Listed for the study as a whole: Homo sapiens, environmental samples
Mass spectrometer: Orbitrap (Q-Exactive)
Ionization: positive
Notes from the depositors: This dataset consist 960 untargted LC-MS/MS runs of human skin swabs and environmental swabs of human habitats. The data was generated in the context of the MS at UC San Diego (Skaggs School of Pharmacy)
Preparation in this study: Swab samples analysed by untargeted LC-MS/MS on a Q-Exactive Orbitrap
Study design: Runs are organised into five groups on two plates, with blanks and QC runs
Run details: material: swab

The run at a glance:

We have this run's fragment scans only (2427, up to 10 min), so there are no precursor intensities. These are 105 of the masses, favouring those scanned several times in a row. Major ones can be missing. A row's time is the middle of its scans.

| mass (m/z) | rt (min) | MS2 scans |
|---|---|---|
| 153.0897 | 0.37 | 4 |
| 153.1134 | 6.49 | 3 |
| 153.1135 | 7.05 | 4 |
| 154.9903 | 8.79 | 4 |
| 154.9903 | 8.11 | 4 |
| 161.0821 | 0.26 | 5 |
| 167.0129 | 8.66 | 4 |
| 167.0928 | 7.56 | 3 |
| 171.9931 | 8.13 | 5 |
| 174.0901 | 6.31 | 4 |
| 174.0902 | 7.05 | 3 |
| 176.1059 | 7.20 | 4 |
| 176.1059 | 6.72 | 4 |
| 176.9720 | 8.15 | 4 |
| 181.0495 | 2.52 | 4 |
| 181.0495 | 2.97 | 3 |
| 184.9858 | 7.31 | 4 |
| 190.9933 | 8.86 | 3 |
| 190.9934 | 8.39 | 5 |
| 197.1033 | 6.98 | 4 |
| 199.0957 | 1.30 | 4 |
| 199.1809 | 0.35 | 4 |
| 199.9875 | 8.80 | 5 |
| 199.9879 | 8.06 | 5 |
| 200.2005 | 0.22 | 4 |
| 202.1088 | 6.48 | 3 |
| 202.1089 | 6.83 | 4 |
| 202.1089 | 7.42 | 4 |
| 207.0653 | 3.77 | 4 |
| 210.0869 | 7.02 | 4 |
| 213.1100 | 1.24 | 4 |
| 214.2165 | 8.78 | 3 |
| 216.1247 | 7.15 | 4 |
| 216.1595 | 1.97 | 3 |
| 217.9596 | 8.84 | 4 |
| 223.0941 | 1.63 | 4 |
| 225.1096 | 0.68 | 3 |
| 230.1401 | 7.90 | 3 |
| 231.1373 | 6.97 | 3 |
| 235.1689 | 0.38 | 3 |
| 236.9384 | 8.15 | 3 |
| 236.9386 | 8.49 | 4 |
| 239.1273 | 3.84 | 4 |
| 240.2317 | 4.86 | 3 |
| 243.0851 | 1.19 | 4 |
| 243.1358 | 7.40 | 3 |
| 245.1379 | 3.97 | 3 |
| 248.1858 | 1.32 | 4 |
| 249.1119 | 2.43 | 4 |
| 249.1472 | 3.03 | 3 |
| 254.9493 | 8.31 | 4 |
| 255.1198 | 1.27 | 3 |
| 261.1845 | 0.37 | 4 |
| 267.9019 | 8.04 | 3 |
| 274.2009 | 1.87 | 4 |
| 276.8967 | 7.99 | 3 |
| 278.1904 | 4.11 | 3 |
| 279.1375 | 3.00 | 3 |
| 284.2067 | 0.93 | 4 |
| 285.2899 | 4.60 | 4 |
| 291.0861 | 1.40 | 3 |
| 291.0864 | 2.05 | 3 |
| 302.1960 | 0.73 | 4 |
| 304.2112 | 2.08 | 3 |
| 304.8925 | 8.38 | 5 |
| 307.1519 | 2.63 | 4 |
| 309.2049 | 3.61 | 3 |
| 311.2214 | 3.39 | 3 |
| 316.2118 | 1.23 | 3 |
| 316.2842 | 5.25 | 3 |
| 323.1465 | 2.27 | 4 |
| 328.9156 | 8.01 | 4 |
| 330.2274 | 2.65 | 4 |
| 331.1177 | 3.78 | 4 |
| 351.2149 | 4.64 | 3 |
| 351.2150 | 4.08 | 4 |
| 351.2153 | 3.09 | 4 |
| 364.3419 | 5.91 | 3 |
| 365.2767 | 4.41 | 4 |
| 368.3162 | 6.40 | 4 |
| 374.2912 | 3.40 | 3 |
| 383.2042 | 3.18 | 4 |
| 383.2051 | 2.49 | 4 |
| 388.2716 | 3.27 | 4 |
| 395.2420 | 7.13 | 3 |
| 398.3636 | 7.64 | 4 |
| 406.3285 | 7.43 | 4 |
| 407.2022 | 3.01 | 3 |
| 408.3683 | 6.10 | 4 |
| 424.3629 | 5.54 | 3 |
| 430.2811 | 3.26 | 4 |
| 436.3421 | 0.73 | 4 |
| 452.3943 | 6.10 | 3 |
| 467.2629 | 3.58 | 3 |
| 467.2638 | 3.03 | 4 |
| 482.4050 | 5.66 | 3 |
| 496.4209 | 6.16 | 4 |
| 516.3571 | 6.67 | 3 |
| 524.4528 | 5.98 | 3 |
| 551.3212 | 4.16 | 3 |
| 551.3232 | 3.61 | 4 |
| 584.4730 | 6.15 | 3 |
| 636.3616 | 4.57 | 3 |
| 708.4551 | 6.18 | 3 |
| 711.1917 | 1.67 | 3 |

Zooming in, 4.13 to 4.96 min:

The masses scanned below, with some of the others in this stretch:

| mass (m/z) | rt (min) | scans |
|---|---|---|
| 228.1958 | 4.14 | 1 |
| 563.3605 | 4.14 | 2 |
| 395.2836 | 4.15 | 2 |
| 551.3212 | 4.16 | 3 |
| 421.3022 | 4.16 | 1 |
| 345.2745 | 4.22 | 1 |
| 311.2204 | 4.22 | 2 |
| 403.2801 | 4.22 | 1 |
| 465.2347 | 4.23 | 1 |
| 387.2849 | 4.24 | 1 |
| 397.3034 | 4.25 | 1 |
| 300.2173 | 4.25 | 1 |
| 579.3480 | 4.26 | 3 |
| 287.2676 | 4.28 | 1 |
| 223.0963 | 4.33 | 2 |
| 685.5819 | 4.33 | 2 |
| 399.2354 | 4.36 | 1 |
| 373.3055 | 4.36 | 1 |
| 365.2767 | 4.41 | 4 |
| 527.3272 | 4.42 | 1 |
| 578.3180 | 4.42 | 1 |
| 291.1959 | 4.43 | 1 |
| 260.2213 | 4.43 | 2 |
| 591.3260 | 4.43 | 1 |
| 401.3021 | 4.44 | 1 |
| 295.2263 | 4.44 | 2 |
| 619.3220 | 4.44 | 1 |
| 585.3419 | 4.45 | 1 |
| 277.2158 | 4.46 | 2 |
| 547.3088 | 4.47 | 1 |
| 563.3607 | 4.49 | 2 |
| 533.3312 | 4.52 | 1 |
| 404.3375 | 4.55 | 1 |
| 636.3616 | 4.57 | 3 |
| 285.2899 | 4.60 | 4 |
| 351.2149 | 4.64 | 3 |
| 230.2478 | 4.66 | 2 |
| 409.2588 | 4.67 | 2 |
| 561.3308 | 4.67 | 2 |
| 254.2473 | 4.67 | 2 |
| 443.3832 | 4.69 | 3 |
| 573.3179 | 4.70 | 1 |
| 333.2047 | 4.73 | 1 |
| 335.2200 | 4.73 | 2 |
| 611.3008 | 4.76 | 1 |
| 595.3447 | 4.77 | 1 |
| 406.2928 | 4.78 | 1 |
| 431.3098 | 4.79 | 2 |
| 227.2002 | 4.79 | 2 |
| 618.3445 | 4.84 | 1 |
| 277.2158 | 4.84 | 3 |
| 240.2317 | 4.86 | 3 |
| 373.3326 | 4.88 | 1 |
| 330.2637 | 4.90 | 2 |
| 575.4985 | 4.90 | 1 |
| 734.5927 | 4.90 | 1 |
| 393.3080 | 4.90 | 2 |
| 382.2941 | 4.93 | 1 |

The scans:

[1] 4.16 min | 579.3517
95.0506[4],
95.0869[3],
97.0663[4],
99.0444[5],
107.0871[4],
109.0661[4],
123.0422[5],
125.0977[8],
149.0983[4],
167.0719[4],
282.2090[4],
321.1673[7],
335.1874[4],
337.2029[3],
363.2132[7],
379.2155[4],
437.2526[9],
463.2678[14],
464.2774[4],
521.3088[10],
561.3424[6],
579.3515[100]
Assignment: Tentative composition C32H51O9+. This scan alone may not settle the call.

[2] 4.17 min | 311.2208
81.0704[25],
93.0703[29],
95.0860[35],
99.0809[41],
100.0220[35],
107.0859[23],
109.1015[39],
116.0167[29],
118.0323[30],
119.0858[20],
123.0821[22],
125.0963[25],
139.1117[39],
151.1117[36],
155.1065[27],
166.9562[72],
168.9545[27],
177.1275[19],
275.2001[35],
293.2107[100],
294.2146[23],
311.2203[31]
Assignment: Tentative composition C18H31O4+. Estimated probability 0.59.
Peak assignments:
81.0704 = C6H9+
93.0703 = C7H9+
95.0860 = C7H11+
99.0809 = C6H11O+
107.0859 = C8H11+
109.1015 = C8H13+
119.0858 = C9H11+
125.0963 = C8H13O+
139.1117 = C9H15O+
151.1117 = C10H15O+
155.1065 = C9H15O2+
177.1275 = C12H17O+
275.2001 = C18H27O2+ (loss of 2 H2O)
293.2107 = C18H29O3+ (loss of H2O)
311.2203 = precursor

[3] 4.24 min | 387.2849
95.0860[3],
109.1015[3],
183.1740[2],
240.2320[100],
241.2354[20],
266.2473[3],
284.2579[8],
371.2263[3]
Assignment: Tentative composition C20H39N2O5+. Estimated probability 0.66.
Peak assignments:
240.2320 = C15H30NO+
284.2579 = C17H34NO2+

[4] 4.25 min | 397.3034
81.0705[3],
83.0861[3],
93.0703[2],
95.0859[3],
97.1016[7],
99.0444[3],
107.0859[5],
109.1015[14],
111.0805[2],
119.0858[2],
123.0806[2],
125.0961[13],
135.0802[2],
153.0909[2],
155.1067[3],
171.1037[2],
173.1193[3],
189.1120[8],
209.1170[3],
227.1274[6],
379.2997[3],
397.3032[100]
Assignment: Likely formula C20H42N2O4 ([M+Na]+, ion C20H42N2NaO4+). This ion alone may not settle the call. Estimated probability 0.83.
Peak assignments:
81.0705 = C6H9+
83.0861 = C6H11+
93.0703 = C7H9+
95.0859 = C7H11+
97.1016 = C7H13+
99.0444 = C5H7O2+
107.0859 = C8H11+
109.1015 = C8H13+
111.0805 = C7H11O+
119.0858 = C9H11+
123.0806 = C8H11O+
125.0961 = C8H13O+
135.0802 = C9H11O+
153.0909 = C9H13O2+
155.1067 = C9H15O2+
173.1193 = C12H15N+•
189.1120 = C9H17O4+
209.1170 = C12H17O3+
397.3032 = precursor

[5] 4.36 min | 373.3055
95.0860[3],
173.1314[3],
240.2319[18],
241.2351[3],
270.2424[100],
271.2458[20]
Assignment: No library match. Candidate ion formulas, none certain: C20H41N2O4+ 0.70. The first would be C20H40N2O4 as [M+H]+. Under C20H41N2O4+: assigned product ions: 270.2424 C16H32NO2+, 240.2319 C15H30NO+.

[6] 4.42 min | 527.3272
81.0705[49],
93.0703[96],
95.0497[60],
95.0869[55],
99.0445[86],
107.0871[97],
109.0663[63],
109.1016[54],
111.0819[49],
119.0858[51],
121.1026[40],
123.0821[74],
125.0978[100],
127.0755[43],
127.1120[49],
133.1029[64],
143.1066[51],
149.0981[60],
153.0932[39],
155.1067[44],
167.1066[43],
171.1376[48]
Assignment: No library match. No formula scored well. Low-mass fragments fit 155.1067 C9H15O2+, 143.1066 C8H15O2+, 127.1120 C8H15O+, 127.0755 C7H11O2+, 119.0858 C9H11+, 109.1016 C8H13+, 99.0445 C5H7O2+, 95.0497 C6H7O+, 93.0703 C7H9+, 81.0705 C6H9+.

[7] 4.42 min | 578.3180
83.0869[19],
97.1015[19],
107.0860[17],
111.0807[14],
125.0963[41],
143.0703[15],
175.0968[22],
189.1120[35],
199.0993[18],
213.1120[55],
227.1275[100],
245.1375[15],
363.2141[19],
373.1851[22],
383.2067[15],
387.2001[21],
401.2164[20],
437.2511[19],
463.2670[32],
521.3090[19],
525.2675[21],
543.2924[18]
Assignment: Tentative composition C27H48NO12+.
Peak assignments:
97.1015 = C7H13+
107.0860 = C8H11+
111.0807 = C7H11O+
125.0963 = C8H13O+
143.0703 = C7H11O3+
175.0968 = C8H15O4+
189.1120 = C9H17O4+
199.0993 = C13H13NO+•
213.1120 = C11H17O4+
227.1275 = C12H19O4+
245.1375 = C12H21O5+
373.1851 = C18H29O8+
383.2067 = C20H31O7+
387.2001 = C19H31O8+
401.2164 = C20H33O8+

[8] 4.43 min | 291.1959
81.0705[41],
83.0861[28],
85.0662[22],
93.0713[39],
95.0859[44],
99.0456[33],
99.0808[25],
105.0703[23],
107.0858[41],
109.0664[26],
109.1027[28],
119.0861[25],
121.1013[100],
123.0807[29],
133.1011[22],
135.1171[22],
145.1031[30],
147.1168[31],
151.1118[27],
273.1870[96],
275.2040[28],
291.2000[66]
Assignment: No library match. No formula scored well. Low-mass fragments fit 151.1118 C10H15O+, 147.1168 C11H15+, 135.1171 C10H15+, 133.1011 C10H13+, 123.0807 C8H11O+, 121.1013 C9H13+, 119.0861 C9H11+, 107.0858 C8H11+, 105.0703 C8H9+, 99.0808 C6H11O+, 95.0859 C7H11+, 83.0861 C6H11+, 81.0705 C6H9+.

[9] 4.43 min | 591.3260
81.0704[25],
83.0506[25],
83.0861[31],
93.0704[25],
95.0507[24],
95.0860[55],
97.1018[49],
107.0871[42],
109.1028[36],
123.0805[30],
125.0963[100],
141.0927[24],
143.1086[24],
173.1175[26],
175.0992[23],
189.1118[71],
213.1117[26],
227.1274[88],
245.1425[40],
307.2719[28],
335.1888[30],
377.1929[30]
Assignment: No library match. No formula scored well. Low-mass fragments fit 173.1175 C9H17O3+, 125.0963 C8H13O+, 123.0805 C8H11O+, 97.1018 C7H13+, 95.0860 C7H11+, 93.0704 C7H9+, 83.0861 C6H11+, 81.0704 C6H9+.

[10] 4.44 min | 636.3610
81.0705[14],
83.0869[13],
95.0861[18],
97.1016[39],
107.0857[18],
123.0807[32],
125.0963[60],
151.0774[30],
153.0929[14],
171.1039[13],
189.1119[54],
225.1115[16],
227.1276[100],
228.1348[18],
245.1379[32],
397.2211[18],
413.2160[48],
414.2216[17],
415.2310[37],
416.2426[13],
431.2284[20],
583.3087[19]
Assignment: Tentative composition C30H54NO13+.
Peak assignments:
81.0705 = C6H9+
95.0861 = C7H11+
97.1016 = C7H13+
107.0857 = C8H11+
123.0807 = C8H11O+
125.0963 = C8H13O+
171.1039 = C12H13N+•
189.1119 = C9H17O4+
225.1115 = C12H17O4+
227.1276 = C12H19O4+
245.1379 = C12H21O5+
397.2211 = C21H33O7+
413.2160 = C21H33O8+
416.2426 = C21H36O8+•
431.2284 = C21H35O9+

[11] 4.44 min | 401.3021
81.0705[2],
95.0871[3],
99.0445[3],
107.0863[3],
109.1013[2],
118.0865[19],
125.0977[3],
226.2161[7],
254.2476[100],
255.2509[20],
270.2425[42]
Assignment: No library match. Candidate ion formulas, none certain: C21H41N2O5+ 0.13. Low-mass fragments fit 118.0865 C5H12NO2+.

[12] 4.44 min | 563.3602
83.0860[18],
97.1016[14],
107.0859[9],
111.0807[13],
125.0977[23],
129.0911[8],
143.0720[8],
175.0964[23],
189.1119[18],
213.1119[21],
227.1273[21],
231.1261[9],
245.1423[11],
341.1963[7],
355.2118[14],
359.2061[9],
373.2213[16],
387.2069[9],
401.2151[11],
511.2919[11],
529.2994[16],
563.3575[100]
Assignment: Tentative composition C32H51O8+. This scan alone may not settle the call. Estimated probability 0.58.
Peak assignments:
83.0860 = C6H11+
97.1016 = C7H13+
107.0859 = C8H11+
111.0807 = C7H11O+
129.0911 = C7H13O2+
175.0964 = C8H15O4+
189.1119 = C9H17O4+
213.1119 = C11H17O4+
227.1273 = C12H19O4+
341.1963 = C18H29O6+
355.2118 = C19H31O6+
359.2061 = C18H31O7+
373.2213 = C19H33O7+
563.3575 = precursor

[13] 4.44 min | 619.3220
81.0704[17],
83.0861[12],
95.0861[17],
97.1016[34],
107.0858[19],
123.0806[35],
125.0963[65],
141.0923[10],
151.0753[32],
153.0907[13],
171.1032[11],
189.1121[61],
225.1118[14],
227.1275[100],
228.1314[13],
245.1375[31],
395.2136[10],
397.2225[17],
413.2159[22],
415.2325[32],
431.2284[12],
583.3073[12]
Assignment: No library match. Candidate ion formulas, none certain: C32H47N2O10+ 0.22. Low-mass fragments fit 125.0963 C8H13O+, 123.0806 C8H11O+, 107.0858 C8H11+, 97.1016 C7H13+, 95.0861 C7H11+, 83.0861 C6H11+, 81.0704 C6H9+.

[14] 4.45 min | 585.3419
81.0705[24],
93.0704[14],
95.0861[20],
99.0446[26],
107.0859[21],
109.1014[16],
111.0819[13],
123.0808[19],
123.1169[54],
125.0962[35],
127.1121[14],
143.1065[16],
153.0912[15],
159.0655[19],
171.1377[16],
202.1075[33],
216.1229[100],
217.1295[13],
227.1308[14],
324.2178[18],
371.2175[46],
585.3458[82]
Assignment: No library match. No formula scored well. Low-mass fragments fit 159.0655 C7H11O4+, 127.1121 C8H15O+, 125.0962 C8H13O+, 123.1169 C9H15+, 123.0808 C8H11O+, 109.1014 C8H13+, 107.0859 C8H11+, 99.0446 C5H7O2+, 95.0861 C7H11+, 93.0704 C7H9+, 81.0705 C6H9+.

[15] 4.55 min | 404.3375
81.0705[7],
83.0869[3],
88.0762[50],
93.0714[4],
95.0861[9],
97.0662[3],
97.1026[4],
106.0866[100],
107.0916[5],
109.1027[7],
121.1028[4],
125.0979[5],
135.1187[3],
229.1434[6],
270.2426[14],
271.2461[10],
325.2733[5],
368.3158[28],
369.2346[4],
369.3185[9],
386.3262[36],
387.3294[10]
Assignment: Likely formula C22H45NO5 ([M+H]+, ion C22H46NO5+). Estimated probability 0.95. Class: Fatty Acyls.
Peak assignments:
81.0705 = C6H9+
88.0762 = C4H10NO+
95.0861 = C7H11+
106.0866 = C4H12NO2+
270.2426 = C16H32NO2+
325.2733 = C20H37O3+
368.3158 = C22H42NO3+ (loss of 2 H2O)
386.3262 = C22H44NO4+ (loss of H2O)
Possible structures for C22H45NO5 [M+H]+ (probability):
0.15 CCCCCCCCC(O)C(O)CCCCCCCC(=O)N(CCO)CCO (in silico)
0.85 not listed

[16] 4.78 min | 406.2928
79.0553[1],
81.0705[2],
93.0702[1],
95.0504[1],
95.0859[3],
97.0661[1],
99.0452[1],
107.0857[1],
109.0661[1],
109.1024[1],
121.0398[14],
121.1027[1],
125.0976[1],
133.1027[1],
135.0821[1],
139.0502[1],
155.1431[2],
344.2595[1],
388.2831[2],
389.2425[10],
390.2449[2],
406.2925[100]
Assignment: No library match. No formula scored well. Precursor loses H2O to 388.2831. Low-mass fragments fit 155.1431 C10H19O+, 139.0502 C6H7N2O2+, 107.0857 C8H11+, 95.0859 C7H11+, 93.0702 C7H9+, 81.0705 C6H9+.

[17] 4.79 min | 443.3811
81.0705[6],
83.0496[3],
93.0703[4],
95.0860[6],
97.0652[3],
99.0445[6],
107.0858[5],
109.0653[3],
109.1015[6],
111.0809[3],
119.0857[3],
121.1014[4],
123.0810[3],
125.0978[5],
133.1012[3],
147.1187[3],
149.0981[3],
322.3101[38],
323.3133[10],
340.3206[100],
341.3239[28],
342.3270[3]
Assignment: Tentative composition C25H51N2O4+. Estimated probability 0.56.
Peak assignments:
81.0705 = C6H9+
95.0860 = C7H11+
99.0445 = C5H7O2+
107.0858 = C8H11+
109.1015 = C8H13+
121.1014 = C9H13+
322.3101 = C21H40NO+
340.3206 = C21H42NO2+
Possible structures for C25H50N2O4 [M+H]+ (probability):
0.10 CCCCCCC(O)CCCCCCCCCCC(=O)NCCC[N+](C)(C)CC(=O)[O-] (in silico)
0.04 CCCCCCCCCCCCCCCC(O)CC(=O)NCCC[N+](C)(C)CC(=O)[O-] (in silico)
0.86 not listed

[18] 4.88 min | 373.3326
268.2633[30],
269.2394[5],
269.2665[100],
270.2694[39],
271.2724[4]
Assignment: Tentative composition C21H43N2O3+. The selected precursor is its M+2 isotope peak.

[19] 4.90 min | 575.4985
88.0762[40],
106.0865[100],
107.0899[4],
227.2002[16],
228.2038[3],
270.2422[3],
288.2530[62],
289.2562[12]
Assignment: The ion is C32H67N2O6+. Estimated probability 0.99. Class: Fatty Acyls.
Peak assignments:
88.0762 = C4H10NO+
106.0865 = C4H12NO2+
227.2002 = C14H27O2+
288.2530 = C16H34NO3+

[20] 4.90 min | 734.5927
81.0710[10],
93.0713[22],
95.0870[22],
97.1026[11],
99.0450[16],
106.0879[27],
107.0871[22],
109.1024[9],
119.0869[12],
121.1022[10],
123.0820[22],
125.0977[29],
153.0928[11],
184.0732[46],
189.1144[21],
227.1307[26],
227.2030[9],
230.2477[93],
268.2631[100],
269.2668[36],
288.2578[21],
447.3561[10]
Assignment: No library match. No formula scored well.

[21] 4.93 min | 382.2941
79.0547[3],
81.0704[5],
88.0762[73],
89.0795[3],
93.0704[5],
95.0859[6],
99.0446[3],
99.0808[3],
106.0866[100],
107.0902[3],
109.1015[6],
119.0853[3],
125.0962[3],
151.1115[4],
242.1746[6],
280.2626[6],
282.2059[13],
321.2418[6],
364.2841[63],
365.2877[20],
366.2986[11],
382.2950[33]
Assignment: The ion is C22H40NO4+. Estimated probability 1.00. Class: Fatty Acyls.
Peak assignments:
81.0704 = C6H9+
88.0762 = C4H10NO+
93.0704 = C7H9+
95.0859 = C7H11+
106.0866 = C4H12NO2+
109.1015 = C8H13+
242.1746 = C13H24NO3+
280.2626 = C18H34NO+
282.2059 = C16H28NO3+
321.2418 = C20H33O3+ (loss of C2H7NO)
364.2841 = C22H38NO3+ (loss of H2O)
382.2950 = precursor

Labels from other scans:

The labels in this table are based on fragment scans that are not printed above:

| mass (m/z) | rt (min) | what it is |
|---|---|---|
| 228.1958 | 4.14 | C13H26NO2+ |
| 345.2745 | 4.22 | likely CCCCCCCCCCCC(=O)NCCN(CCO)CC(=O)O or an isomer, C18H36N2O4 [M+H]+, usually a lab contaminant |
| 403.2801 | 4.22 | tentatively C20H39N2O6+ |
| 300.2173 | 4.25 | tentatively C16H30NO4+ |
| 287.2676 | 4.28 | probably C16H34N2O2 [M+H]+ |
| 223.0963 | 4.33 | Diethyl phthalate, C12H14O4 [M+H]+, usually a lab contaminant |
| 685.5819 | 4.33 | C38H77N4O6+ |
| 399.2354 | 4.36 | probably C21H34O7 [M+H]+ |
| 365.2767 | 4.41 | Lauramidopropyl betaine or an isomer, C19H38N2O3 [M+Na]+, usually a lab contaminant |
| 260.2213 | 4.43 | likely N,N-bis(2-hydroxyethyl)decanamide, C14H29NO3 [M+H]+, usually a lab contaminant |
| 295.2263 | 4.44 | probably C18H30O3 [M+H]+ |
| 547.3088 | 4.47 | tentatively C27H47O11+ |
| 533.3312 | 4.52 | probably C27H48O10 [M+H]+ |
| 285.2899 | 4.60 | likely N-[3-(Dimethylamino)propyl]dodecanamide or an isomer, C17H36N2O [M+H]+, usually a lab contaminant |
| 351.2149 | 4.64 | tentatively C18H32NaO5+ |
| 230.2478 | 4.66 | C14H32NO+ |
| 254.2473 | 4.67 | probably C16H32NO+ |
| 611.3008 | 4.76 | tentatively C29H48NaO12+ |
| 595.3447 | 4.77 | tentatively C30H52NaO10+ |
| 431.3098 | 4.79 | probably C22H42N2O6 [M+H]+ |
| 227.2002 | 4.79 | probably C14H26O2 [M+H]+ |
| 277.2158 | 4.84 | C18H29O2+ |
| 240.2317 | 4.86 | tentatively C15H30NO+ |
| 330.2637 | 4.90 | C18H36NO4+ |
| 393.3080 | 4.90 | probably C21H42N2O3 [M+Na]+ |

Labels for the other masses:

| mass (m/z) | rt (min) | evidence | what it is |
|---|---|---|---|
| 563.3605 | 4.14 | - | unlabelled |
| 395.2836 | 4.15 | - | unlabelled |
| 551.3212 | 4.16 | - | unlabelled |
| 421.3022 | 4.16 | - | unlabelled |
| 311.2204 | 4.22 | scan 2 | tentatively C18H31O4+ |
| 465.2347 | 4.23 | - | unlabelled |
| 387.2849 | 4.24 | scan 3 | tentatively C20H39N2O5+ |
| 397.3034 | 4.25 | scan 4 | probably C20H42N2O4 [M+Na]+ |
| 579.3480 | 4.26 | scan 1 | tentatively C32H51O9+ |
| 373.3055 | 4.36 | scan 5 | unlabelled |
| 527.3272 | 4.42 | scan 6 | unlabelled |
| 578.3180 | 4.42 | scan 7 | tentatively C27H48NO12+ |
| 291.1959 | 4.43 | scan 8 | unlabelled |
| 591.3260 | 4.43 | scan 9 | unlabelled |
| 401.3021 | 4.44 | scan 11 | unlabelled |
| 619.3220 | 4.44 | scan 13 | unlabelled |
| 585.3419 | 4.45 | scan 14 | unlabelled |
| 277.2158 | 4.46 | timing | probably [M+H-H2O]+ of the molecule that gives 295.2263 (C18H30O3) |
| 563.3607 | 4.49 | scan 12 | tentatively C32H51O8+ |
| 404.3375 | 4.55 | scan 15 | probably C22H45NO5 [M+H]+ |
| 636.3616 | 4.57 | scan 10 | tentatively C30H54NO13+ |
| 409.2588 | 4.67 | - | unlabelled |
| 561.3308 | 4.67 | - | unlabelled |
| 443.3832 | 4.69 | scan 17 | tentatively C25H51N2O4+ |
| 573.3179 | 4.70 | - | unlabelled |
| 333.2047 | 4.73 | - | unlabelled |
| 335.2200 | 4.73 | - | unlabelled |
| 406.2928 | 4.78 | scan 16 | unlabelled |
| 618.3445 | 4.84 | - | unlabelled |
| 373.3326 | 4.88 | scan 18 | perhaps an isotope peak of C21H43N2O3+ |
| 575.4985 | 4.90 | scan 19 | C32H67N2O6+ |
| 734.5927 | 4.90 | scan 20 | unlabelled |
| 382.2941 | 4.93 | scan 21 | C22H40NO4+ |

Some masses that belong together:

- At 4.44 min, 2 masses probably come from one molecule, C18H30O3: 295.2263 [M+H]+ and 277.2158 [M+H-H2O]+.